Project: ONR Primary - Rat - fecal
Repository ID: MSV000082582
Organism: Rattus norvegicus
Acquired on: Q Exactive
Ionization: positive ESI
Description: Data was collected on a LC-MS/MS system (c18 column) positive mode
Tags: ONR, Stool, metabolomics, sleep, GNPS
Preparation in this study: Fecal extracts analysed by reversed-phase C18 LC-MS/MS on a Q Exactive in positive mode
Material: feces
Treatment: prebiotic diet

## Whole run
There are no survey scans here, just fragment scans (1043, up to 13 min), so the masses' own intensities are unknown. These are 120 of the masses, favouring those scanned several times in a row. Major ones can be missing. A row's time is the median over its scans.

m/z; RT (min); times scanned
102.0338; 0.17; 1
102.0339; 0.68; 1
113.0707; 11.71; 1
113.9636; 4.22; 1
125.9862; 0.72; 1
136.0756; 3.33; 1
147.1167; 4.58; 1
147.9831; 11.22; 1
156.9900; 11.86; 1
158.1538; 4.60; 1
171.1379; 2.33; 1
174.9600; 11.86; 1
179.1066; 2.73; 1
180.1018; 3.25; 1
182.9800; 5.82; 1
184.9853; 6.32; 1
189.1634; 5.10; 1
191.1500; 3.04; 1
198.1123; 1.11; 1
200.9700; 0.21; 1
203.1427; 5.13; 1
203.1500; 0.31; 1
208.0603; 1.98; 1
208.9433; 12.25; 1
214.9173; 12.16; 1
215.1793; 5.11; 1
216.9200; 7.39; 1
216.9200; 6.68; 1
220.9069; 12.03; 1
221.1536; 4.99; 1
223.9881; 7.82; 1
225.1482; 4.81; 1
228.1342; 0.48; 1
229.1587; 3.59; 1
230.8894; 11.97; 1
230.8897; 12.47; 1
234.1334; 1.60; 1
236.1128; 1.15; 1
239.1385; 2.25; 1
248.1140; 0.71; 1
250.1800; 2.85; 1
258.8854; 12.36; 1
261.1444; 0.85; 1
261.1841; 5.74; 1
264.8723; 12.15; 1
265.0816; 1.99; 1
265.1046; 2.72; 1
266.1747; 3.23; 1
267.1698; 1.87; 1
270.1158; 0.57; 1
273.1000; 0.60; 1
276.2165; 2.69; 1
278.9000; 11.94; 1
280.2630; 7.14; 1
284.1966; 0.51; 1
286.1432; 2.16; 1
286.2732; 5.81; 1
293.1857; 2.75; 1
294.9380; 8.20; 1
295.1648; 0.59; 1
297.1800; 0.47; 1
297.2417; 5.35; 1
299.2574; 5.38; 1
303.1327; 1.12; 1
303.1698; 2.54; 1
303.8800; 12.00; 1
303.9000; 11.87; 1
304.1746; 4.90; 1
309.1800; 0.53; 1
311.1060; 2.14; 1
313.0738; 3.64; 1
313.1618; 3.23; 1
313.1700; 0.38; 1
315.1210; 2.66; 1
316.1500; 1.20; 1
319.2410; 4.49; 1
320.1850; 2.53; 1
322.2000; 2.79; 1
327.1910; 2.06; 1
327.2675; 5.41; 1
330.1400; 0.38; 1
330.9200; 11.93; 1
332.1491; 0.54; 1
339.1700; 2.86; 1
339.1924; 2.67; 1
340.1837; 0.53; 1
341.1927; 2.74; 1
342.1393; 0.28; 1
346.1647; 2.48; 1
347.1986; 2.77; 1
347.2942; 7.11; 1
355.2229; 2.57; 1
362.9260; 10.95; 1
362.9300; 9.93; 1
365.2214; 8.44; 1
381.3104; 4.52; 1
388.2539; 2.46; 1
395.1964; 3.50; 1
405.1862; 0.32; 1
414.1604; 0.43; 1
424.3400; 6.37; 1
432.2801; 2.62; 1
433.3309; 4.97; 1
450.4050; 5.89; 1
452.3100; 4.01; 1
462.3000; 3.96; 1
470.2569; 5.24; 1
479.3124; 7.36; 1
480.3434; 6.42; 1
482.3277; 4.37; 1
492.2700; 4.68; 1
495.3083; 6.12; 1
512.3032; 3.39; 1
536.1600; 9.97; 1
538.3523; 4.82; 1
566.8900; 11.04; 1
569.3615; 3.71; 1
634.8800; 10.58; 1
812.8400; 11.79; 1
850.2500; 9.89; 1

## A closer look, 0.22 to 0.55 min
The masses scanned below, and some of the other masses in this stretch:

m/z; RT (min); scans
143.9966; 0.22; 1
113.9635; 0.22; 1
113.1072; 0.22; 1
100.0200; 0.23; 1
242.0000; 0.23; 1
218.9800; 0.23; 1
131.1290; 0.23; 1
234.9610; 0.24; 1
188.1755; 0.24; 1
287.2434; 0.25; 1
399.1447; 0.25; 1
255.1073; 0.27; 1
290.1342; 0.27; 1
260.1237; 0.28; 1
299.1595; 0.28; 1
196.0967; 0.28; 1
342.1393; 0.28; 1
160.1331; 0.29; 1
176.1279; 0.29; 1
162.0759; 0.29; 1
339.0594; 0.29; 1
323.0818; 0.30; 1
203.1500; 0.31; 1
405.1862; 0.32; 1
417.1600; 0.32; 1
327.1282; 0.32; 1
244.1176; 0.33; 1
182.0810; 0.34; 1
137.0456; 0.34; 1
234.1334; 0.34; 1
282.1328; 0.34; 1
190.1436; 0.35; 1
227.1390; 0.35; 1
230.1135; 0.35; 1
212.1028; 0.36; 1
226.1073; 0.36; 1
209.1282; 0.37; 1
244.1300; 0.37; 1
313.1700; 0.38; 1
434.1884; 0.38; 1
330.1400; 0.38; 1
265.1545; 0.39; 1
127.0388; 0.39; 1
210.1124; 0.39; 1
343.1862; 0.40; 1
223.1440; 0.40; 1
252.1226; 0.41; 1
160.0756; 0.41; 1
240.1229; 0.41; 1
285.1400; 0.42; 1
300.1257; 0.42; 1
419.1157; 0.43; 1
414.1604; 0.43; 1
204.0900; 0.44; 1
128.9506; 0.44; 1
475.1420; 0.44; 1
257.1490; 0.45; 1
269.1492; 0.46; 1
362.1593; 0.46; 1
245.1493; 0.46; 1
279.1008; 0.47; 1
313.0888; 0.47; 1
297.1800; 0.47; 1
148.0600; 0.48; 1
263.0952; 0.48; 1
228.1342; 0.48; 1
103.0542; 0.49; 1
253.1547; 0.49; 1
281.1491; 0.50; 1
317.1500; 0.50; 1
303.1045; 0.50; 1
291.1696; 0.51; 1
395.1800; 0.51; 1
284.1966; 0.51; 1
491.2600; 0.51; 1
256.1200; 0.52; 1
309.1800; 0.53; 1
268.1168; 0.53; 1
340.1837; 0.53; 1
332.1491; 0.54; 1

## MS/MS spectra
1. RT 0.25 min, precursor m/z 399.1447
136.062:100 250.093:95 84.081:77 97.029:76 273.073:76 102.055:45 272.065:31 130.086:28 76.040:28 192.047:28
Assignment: S-adenosyl-L-methionine, C[S+](CCC(N)C(=O)O)CC1OC(n2cnc3c(N)ncnc32)C(O)C1O or a close isomer (C15H23N6O5S, [M]+). Confidence 0.93. Class: 5'-deoxyribonucleosides.
Candidates, with the chance of each: S-adenosyl-L-methionine, C[S+](CCC(N)C(=O)O)CC1OC(n2cnc3c(N)ncnc32)C(O)C1O as [M]+, p=44% | C[S+](CCC(N)C(=O)O)C(O)C1OC(n2cnc3c(N)ncnc32)CC1O as [M]+, p=4% | CC(C(N)C(=O)[O-])[S+](C)CC1OC(n2cnc3c(N)ncnc32)C(O)C1O as [M]+, p=4% | none of these, p=48%
Peak formulas, by exact mass: m/z 76.040 C2H6NO2+ | m/z 84.081 C5H10N+ | m/z 97.029 C5H5O2+ | m/z 102.055 C4H8NO2+ | m/z 130.086 C6H12NO2+ | m/z 136.062 C5H6N5+ | m/z 192.047 C10H10NOS+ | m/z 250.093 C10H12N5O3+

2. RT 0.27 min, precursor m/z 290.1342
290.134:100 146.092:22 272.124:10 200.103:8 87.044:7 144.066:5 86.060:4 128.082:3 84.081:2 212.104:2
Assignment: The ion is C11H20N3O6+. Confidence 0.93.
Peak formulas, by exact mass: m/z 84.081 C5H10N+ | m/z 86.060 C4H8NO+ | m/z 87.044 C4H7O2+ | m/z 128.082 C5H10N3O+ | m/z 144.066 C6H10NO3+ | m/z 146.092 C5H12N3O2+ | m/z 200.103 C8H14N3O3+ loss of C3H6O3 | m/z 212.104 C9H14N3O3+ loss of C2H6O3 | m/z 272.124 C11H18N3O5+ loss of H2O | m/z 290.134 precursor

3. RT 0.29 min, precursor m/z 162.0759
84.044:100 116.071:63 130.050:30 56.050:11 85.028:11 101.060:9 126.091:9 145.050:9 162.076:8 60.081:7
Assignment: [M+H]+ of C6H11NO4. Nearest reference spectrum Glutamic acid gamma methyl ester, COC(=O)CCC(N)C(=O)O; the fit is partial, so an isomer is as likely.
Peak formulas, by exact mass: m/z 56.050 C3H6N+ | m/z 84.044 C4H6NO+ loss of C2H6O3 | m/z 85.028 C4H5O2+ loss of C2H7NO2 | m/z 116.071 C5H10NO2+ loss of CH2O2 | m/z 130.050 C5H8NO3+ loss of CH4O | m/z 145.050 C6H9O4+ loss of NH3 | m/z 162.076 precursor

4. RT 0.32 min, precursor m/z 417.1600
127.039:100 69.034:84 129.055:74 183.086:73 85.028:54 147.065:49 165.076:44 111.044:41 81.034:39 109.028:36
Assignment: Fragments with one fitting formula: 165.076 C6H13O5+, 147.065 C6H11O4+, 129.055 C6H9O3+, 127.039 C6H7O3+, 111.044 C6H7O2+, 109.028 C6H5O2+, 85.028 C4H5O2+, 81.034 C5H5O+, 69.034 C4H5O+.

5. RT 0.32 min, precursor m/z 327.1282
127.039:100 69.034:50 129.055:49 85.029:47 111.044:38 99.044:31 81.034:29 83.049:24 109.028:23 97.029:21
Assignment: Fragments with one fitting formula: 129.055 C6H9O3+, 127.039 C6H7O3+, 111.044 C6H7O2+, 109.028 C6H5O2+, 99.044 C5H7O2+, 97.029 C5H5O2+, 85.029 C4H5O2+, 83.049 C5H7O+, 81.034 C5H5O+, 69.034 C4H5O+.

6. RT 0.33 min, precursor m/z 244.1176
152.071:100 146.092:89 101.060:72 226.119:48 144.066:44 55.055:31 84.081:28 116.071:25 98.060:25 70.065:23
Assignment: C11H18NO5+; most likely C11H17NO5 as [M+H]+. No structure assigned. Confidence 0.80. Class: Carboxylic acids and derivatives.
Candidates for C11H17NO5 [M+H]+, with the chance of each: 2-(cyclobutanecarbonylamino)hexanedioic acid, O=C(O)CCCC(NC(=O)C1CCC1)C(=O)O, p=32% | 2-(3-methylbut-2-enoylamino)hexanedioic acid, CC(C)=CC(=O)NC(CCCC(=O)O)C(=O)O, p=6% | none of these, p=62%
Peak formulas, by exact mass: m/z 55.055 C4H7+ | m/z 70.065 C4H8N+ | m/z 84.081 C5H10N+ | m/z 98.060 C5H8NO+ | m/z 101.060 C5H9O2+ | m/z 116.071 C5H10NO2+ | m/z 144.066 C6H10NO3+ | m/z 152.071 C8H10NO2+ loss of C3H8O3

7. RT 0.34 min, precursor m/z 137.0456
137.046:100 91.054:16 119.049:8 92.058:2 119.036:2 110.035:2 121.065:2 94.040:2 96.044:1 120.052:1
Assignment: The ion is C5H5N4O+.

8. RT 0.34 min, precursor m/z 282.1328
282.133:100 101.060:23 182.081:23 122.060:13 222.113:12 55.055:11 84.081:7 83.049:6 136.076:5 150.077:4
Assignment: Ion formula probably C14H20NO5+. A better scan would help confirm this. Confidence 0.72.
Peak formulas, by exact mass: m/z 55.055 C4H7+ | m/z 83.049 C5H7O+ | m/z 84.081 C5H10N+ | m/z 101.060 C5H9O2+ | m/z 122.060 C7H8NO+ | m/z 136.076 C8H10NO+ | m/z 182.081 C9H12NO3+ | m/z 222.113 C12H16NO3+ loss of C2H4O2 | m/z 282.133 precursor

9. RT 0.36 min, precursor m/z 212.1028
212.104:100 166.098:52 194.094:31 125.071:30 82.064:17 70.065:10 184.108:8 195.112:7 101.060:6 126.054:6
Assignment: The ion is C9H14N3O3+. Confidence 0.98.
Peak formulas, by exact mass: m/z 70.065 C4H8N+ | m/z 82.064 C5H8N+ | m/z 101.060 C5H9O2+ | m/z 125.071 C6H9N2O+ loss of C3H5NO2 | m/z 126.054 C6H8NO2+ loss of C3H6N2O | m/z 166.098 C8H12N3O+ loss of CH2O2 | m/z 184.108 C8H14N3O2+ loss of CO | m/z 212.104 precursor

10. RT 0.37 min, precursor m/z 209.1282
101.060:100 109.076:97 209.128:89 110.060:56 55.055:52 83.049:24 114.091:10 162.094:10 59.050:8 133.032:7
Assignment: Ion formula probably C11H17N2O2+. Confidence 0.84.
Peak formulas, by exact mass: m/z 55.055 C4H7+ | m/z 59.050 C3H7O+ | m/z 83.049 C5H7O+ | m/z 101.060 C5H9O2+ | m/z 109.076 C6H9N2+ | m/z 110.060 C6H8NO+ loss of C5H9NO | m/z 114.091 C6H12NO+ loss of C5H5NO | m/z 209.128 precursor

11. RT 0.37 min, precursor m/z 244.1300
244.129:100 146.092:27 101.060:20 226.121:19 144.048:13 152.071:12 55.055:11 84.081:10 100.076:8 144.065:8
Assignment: Fragments with one fitting formula: 152.071 C8H10NO2+, 146.092 C5H12N3O2+, 144.065 C6H10NO3+, 101.060 C5H9O2+, 100.076 C5H10NO+, 84.081 C5H10N+, 55.055 C4H7+. Often a marker: 84.081 (lysine or pipecolate immonium); isomers are possible.

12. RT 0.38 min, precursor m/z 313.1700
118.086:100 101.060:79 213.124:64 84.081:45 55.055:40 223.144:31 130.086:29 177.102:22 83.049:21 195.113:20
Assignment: Fragments with one fitting formula: 130.086 C6H12NO2+, 118.086 C5H12NO2+, 101.060 C5H9O2+, 84.081 C5H10N+, 83.049 C5H7O+, 55.055 C4H7+. Often a marker: 84.081 (lysine or pipecolate immonium); isomers are possible.

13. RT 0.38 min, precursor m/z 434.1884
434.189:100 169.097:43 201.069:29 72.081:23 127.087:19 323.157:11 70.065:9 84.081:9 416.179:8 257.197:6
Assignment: C17H32N5O4S2+; most likely C17H31N5O4S2 as [M+H]+. No structure assigned. Confidence 0.85.
Peak formulas, by exact mass: m/z 70.065 C4H8N+ | m/z 72.081 C4H10N+ | m/z 84.081 C5H10N+ | m/z 127.087 C6H11N2O+ | m/z 169.097 C8H13N2O2+ | m/z 257.197 C12H25N4O2+ | m/z 323.157 C12H27N4O2S2+ | m/z 416.179 C17H30N5O3S2+ loss of H2O | m/z 434.189 precursor

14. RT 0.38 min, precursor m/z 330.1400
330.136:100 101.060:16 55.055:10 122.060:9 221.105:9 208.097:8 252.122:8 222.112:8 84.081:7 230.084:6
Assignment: Fragments with one fitting formula: 122.060 C7H8NO+, 101.060 C5H9O2+, 84.081 C5H10N+, 55.055 C4H7+. Often a marker: 84.081 (lysine or pipecolate immonium); isomers are possible.

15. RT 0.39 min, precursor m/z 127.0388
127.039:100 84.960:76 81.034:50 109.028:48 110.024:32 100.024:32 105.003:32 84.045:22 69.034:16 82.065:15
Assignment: The ion is C6H7O3+.

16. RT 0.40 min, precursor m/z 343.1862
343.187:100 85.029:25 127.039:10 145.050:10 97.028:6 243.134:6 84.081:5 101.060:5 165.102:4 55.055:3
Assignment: Ion formula probably C16H27N2O6+. Confidence 0.53.
Peak formulas, by exact mass: m/z 55.055 C4H7+ | m/z 84.081 C5H10N+ | m/z 85.029 C4H5O2+ | m/z 97.028 C5H5O2+ | m/z 101.060 C5H9O2+ | m/z 127.039 C6H7O3+ | m/z 145.050 C6H9O4+ | m/z 165.102 C9H13N2O+ | m/z 243.134 C11H19N2O4+ | m/z 343.187 precursor

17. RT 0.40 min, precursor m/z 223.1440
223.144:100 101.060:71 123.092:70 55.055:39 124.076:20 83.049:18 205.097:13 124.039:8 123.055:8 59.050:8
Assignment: Ion formula probably C12H19N2O2+. A better scan would help confirm this. Confidence 0.89.
Peak formulas, by exact mass: m/z 55.055 C4H7+ | m/z 59.050 C3H7O+ | m/z 83.049 C5H7O+ | m/z 101.060 C5H9O2+ | m/z 123.055 C6H7N2O+ | m/z 123.092 C7H11N2+ | m/z 124.039 C6H6NO2+ loss of C6H13N | m/z 124.076 C7H10NO+ loss of C5H9NO | m/z 223.144 precursor

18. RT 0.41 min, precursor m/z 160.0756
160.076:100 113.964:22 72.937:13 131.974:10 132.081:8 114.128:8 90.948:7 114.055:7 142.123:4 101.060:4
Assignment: The ion is C10H10NO+. A better scan would help confirm this.

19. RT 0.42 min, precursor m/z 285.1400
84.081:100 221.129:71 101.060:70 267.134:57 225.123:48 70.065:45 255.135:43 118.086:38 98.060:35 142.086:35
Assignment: Fragments with one fitting formula: 142.086 C7H12NO2+, 101.060 C5H9O2+, 84.081 C5H10N+, 70.065 C4H8N+. Often a marker: 84.081 (lysine or pipecolate immonium), 70.065 (proline immonium); isomers are possible.

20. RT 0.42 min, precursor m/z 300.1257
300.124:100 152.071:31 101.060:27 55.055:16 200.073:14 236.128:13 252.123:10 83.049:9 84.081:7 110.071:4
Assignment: Neutral losses: CH4S to 252.123. Fragments with one fitting formula: 152.071 C8H10NO2+, 110.071 C5H8N3+, 101.060 C5H9O2+, 84.081 C5H10N+, 83.049 C5H7O+, 55.055 C4H7+. Often a marker: 84.081 (lysine or pipecolate immonium); isomers are possible. Formula candidates: C14H22NO4S+, score 0.42.

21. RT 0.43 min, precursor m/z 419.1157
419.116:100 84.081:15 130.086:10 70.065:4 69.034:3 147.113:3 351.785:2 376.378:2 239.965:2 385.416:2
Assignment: Fragments with one fitting formula: 147.113 C6H15N2O2+, 130.086 C6H12NO2+, 84.081 C5H10N+, 70.065 C4H8N+, 69.034 C4H5O+. Often a marker: 84.081 (lysine or pipecolate immonium), 70.065 (proline immonium); isomers are possible.

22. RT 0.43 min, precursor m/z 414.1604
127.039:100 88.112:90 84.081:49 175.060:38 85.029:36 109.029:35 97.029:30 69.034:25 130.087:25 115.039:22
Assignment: The ion is C15H28NO12+. Confidence 0.98.
Peak formulas, by exact mass: m/z 69.034 C4H5O+ | m/z 85.029 C4H5O2+ | m/z 97.029 C5H5O2+ | m/z 109.029 C6H5O2+ | m/z 115.039 C5H7O3+ | m/z 127.039 C6H7O3+ | m/z 175.060 C7H11O5+

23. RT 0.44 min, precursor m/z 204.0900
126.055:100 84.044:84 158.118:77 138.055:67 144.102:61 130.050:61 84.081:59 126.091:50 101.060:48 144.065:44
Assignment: Fragments with one fitting formula: 138.055 C7H8NO2+, 126.091 C7H12NO+, 84.081 C5H10N+, 84.044 C4H6NO+. Often a marker: 84.081 (lysine or pipecolate immonium), 84.044 (glutamate or glutamine fragment); isomers are possible.

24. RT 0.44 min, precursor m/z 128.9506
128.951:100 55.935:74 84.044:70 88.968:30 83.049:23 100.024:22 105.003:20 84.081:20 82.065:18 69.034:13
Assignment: Reads as iron adduct ion (FeC2H3NO2+). A better scan would help confirm this. Confidence 0.95.

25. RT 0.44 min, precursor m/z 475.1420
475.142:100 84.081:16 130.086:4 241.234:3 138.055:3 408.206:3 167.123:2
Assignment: Fragments with one fitting formula: 138.055 C7H8NO2+, 130.086 C6H12NO2+, 84.081 C5H10N+. Often a marker: 84.081 (lysine or pipecolate immonium); isomers are possible.

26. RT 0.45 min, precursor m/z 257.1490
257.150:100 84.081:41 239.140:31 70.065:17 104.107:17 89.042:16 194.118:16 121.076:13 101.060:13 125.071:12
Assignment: Ion formula probably C12H21N2O4+. Confidence 0.53.
Peak formulas, by exact mass: m/z 70.065 C4H8N+ | m/z 84.081 C5H10N+ | m/z 101.060 C5H9O2+ | m/z 104.107 C5H14NO+ | m/z 121.076 C7H9N2+ | m/z 125.071 C6H9N2O+ | m/z 194.118 C11H16NO2+ loss of CH5NO2 | m/z 239.140 C12H19N2O3+ loss of H2O | m/z 257.150 precursor

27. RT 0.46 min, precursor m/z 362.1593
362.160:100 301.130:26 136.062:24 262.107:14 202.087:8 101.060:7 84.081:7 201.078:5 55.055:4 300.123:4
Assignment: Fragments with one fitting formula: 136.062 C5H6N5+, 101.060 C5H9O2+, 84.081 C5H10N+, 55.055 C4H7+. Often a marker: 136.062 (protonated adenine), 84.081 (lysine or pipecolate immonium); isomers are possible.

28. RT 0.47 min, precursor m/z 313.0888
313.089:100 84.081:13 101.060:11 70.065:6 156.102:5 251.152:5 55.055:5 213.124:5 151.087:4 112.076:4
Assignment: Fragments with one fitting formula: 112.076 C6H10NO+, 101.060 C5H9O2+, 84.081 C5H10N+, 70.065 C4H8N+, 55.055 C4H7+. Often a marker: 84.081 (lysine or pipecolate immonium), 70.065 (proline immonium); isomers are possible.

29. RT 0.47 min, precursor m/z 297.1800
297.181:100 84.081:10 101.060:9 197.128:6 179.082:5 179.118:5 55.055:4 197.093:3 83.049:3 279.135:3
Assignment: Fragments with one fitting formula: 101.060 C5H9O2+, 84.081 C5H10N+, 83.049 C5H7O+, 55.055 C4H7+. Often a marker: 84.081 (lysine or pipecolate immonium); isomers are possible. Formula candidates: C15H25N2O4+, score 0.38.

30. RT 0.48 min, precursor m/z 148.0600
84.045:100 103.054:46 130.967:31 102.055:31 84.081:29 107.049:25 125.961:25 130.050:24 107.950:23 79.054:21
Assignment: Likely glutamic acid, NC(CCC(=O)O)C(=O)O (C5H9NO4, [M+H]+).

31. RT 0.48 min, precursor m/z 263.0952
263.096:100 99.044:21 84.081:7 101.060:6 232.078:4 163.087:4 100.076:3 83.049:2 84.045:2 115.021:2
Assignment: Ion formula probably C12H15N4OS+. A better scan would help confirm this.

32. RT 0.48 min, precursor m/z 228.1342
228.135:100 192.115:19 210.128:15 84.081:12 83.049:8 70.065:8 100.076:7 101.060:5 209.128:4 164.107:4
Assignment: The ion is C10H18N3O3+. Another ion of the same compound would help confirm this. Confidence 0.91.
Peak formulas, by exact mass: m/z 70.065 C4H8N+ | m/z 83.049 C5H7O+ | m/z 84.081 C5H10N+ | m/z 100.076 C5H10NO+ | m/z 101.060 C5H9O2+ | m/z 228.135 precursor

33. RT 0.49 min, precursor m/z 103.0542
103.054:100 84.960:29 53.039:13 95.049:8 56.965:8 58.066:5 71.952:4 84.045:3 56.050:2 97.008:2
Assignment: The ion is C8H7+. A better scan would help confirm this.

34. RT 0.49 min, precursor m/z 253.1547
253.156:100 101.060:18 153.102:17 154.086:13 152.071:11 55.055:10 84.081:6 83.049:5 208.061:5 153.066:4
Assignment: The ion is C13H21N2O3+. A better scan would help confirm this. Confidence 0.93.
Peak formulas, by exact mass: m/z 55.055 C4H7+ | m/z 83.049 C5H7O+ | m/z 84.081 C5H10N+ | m/z 101.060 C5H9O2+ | m/z 152.071 C8H10NO2+ | m/z 153.066 C7H9N2O2+ | m/z 153.102 C8H13N2O+ | m/z 154.086 C8H12NO2+ loss of C5H9NO | m/z 253.156 precursor

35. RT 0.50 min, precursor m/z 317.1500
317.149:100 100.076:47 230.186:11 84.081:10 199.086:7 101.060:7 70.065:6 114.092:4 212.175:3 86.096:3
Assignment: Fragments with one fitting formula: 114.092 C6H12NO+, 101.060 C5H9O2+, 100.076 C5H10NO+, 86.096 C5H12N+, 84.081 C5H10N+, 70.065 C4H8N+. Often a marker: 84.081 (lysine or pipecolate immonium); isomers are possible. Formula candidates: C17H21N2O4+, score 0.09.

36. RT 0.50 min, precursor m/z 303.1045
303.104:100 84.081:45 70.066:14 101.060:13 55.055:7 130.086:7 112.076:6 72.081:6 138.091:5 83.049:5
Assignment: Fragments with one fitting formula: 101.060 C5H9O2+, 84.081 C5H10N+, 83.049 C5H7O+, 72.081 C4H10N+, 70.066 C4H8N+, 55.055 C4H7+. Often a marker: 84.081 (lysine or pipecolate immonium), 70.066 (proline immonium); isomers are possible.

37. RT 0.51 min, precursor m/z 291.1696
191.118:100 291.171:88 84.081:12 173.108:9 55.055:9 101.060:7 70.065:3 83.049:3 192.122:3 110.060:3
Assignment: Ion formula probably C16H23N2O3+. Confidence 0.65.
Peak formulas, by exact mass: m/z 55.055 C4H7+ | m/z 84.081 C5H10N+ | m/z 101.060 C5H9O2+ | m/z 173.108 C11H13N2+ | m/z 191.118 C11H15N2O+ | m/z 291.171 precursor

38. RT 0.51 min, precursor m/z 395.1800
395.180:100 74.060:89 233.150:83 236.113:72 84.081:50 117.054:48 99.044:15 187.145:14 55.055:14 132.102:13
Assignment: Fragments with one fitting formula: 132.102 C6H14NO2+, 117.054 C5H9O3+, 99.044 C5H7O2+, 84.081 C5H10N+, 74.060 C3H8NO+, 55.055 C4H7+. Often a marker: 84.081 (lysine or pipecolate immonium); isomers are possible. Formula candidates: C19H27N2O7+, score 0.19.

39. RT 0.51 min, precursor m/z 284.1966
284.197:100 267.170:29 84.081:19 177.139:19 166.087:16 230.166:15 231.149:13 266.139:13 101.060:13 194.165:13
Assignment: Ion formula probably C14H26N3O3+. A better scan would help confirm this. Confidence 0.75.
Peak formulas, by exact mass: m/z 84.081 C5H10N+ | m/z 101.060 C5H9O2+ | m/z 166.087 C9H12NO2+ | m/z 177.139 C11H17N2+ | m/z 194.165 C11H20N3+ loss of C3H6O3 | m/z 230.166 C14H20N3+ loss of 3 H2O | m/z 231.149 C14H19N2O+ loss of 2 H2O + NH3 | m/z 267.170 C14H23N2O3+ loss of NH3 | m/z 284.197 precursor

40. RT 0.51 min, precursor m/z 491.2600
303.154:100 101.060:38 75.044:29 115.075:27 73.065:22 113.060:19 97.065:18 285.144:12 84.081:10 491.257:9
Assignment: Fragments with one fitting formula: 115.075 C6H11O2+, 113.060 C6H9O2+, 101.060 C5H9O2+, 97.065 C6H9O+, 84.081 C5H10N+, 75.044 C3H7O2+, 73.065 C4H9O+. Formula candidates: C22H39N2O10+, score 0.32.

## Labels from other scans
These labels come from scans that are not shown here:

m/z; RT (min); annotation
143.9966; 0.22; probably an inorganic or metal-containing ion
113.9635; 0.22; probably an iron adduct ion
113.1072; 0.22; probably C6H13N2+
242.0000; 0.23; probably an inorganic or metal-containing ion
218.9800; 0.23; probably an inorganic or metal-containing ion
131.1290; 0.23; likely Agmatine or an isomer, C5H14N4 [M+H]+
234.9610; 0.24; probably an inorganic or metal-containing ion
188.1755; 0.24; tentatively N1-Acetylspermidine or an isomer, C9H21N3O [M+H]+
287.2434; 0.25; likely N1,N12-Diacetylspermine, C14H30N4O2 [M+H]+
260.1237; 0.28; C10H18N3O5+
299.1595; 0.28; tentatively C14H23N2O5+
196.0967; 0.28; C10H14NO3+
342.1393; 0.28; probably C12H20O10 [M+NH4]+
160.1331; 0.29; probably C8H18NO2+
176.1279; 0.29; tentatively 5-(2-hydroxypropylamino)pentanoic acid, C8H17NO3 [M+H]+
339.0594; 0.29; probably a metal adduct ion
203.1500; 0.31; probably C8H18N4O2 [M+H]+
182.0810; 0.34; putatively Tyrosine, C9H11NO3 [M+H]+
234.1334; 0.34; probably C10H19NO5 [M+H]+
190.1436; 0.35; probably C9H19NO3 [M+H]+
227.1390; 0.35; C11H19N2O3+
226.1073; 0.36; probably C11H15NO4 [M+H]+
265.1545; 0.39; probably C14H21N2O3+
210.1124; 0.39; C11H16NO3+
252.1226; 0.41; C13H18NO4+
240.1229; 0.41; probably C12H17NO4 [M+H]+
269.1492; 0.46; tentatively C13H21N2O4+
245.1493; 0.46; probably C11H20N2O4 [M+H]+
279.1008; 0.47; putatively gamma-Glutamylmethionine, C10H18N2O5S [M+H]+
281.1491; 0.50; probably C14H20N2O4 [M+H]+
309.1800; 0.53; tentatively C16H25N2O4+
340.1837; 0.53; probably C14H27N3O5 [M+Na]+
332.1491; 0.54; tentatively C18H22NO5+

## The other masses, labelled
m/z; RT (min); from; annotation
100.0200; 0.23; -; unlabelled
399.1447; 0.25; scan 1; S-adenosyl-L-methionine or an isomer, C15H23N6O5S [M]+
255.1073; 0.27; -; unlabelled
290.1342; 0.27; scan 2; C11H20N3O6+
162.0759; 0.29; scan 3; tentatively Glutamic acid gamma methyl ester or an isomer, C6H11NO4 [M+H]+
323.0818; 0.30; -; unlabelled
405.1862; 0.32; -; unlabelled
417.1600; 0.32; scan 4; unlabelled
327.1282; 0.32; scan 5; unlabelled
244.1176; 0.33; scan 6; probably C11H17NO5 [M+H]+
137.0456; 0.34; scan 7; probably C5H5N4O+
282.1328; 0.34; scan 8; tentatively C14H20NO5+
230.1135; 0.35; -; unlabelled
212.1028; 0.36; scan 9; C9H14N3O3+
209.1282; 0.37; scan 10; tentatively C11H17N2O2+
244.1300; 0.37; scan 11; unlabelled
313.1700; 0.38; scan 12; unlabelled
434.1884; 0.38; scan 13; probably C17H31N5O4S2 [M+H]+
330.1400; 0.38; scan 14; unlabelled
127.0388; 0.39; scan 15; probably C6H7O3+
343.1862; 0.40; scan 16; tentatively C16H27N2O6+
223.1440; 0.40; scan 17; tentatively C12H19N2O2+
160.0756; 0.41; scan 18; probably C10H10NO+
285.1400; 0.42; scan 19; unlabelled
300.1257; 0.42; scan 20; unlabelled
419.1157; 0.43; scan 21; unlabelled
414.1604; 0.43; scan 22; C15H28NO12+
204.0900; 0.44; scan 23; unlabelled
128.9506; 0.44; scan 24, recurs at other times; probably an iron adduct ion (perhaps background, or a peak's tail)
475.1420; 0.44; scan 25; unlabelled
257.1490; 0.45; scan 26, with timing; probably [M+NH4]+ of the molecule that gives 240.1229 (C12H17NO4)
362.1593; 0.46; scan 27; unlabelled
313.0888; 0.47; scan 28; unlabelled
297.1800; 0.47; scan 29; unlabelled
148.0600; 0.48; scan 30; likely glutamic acid, C5H9NO4 [M+H]+
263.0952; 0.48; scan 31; tentatively C12H15N4OS+
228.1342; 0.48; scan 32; probably C10H18N3O3+
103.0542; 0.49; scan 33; probably C8H7+
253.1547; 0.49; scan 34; probably C13H21N2O3+
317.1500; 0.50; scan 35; unlabelled
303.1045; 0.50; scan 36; unlabelled
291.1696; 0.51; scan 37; tentatively C16H23N2O3+
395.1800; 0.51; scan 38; unlabelled
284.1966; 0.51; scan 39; tentatively C14H26N3O3+
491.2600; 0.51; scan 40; unlabelled
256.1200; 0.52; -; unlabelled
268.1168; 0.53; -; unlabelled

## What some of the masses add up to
- At 0.41 min, 2 masses probably come from one molecule, C12H17NO4: 240.1229 [M+H]+ and 257.1490 [M+NH4]+.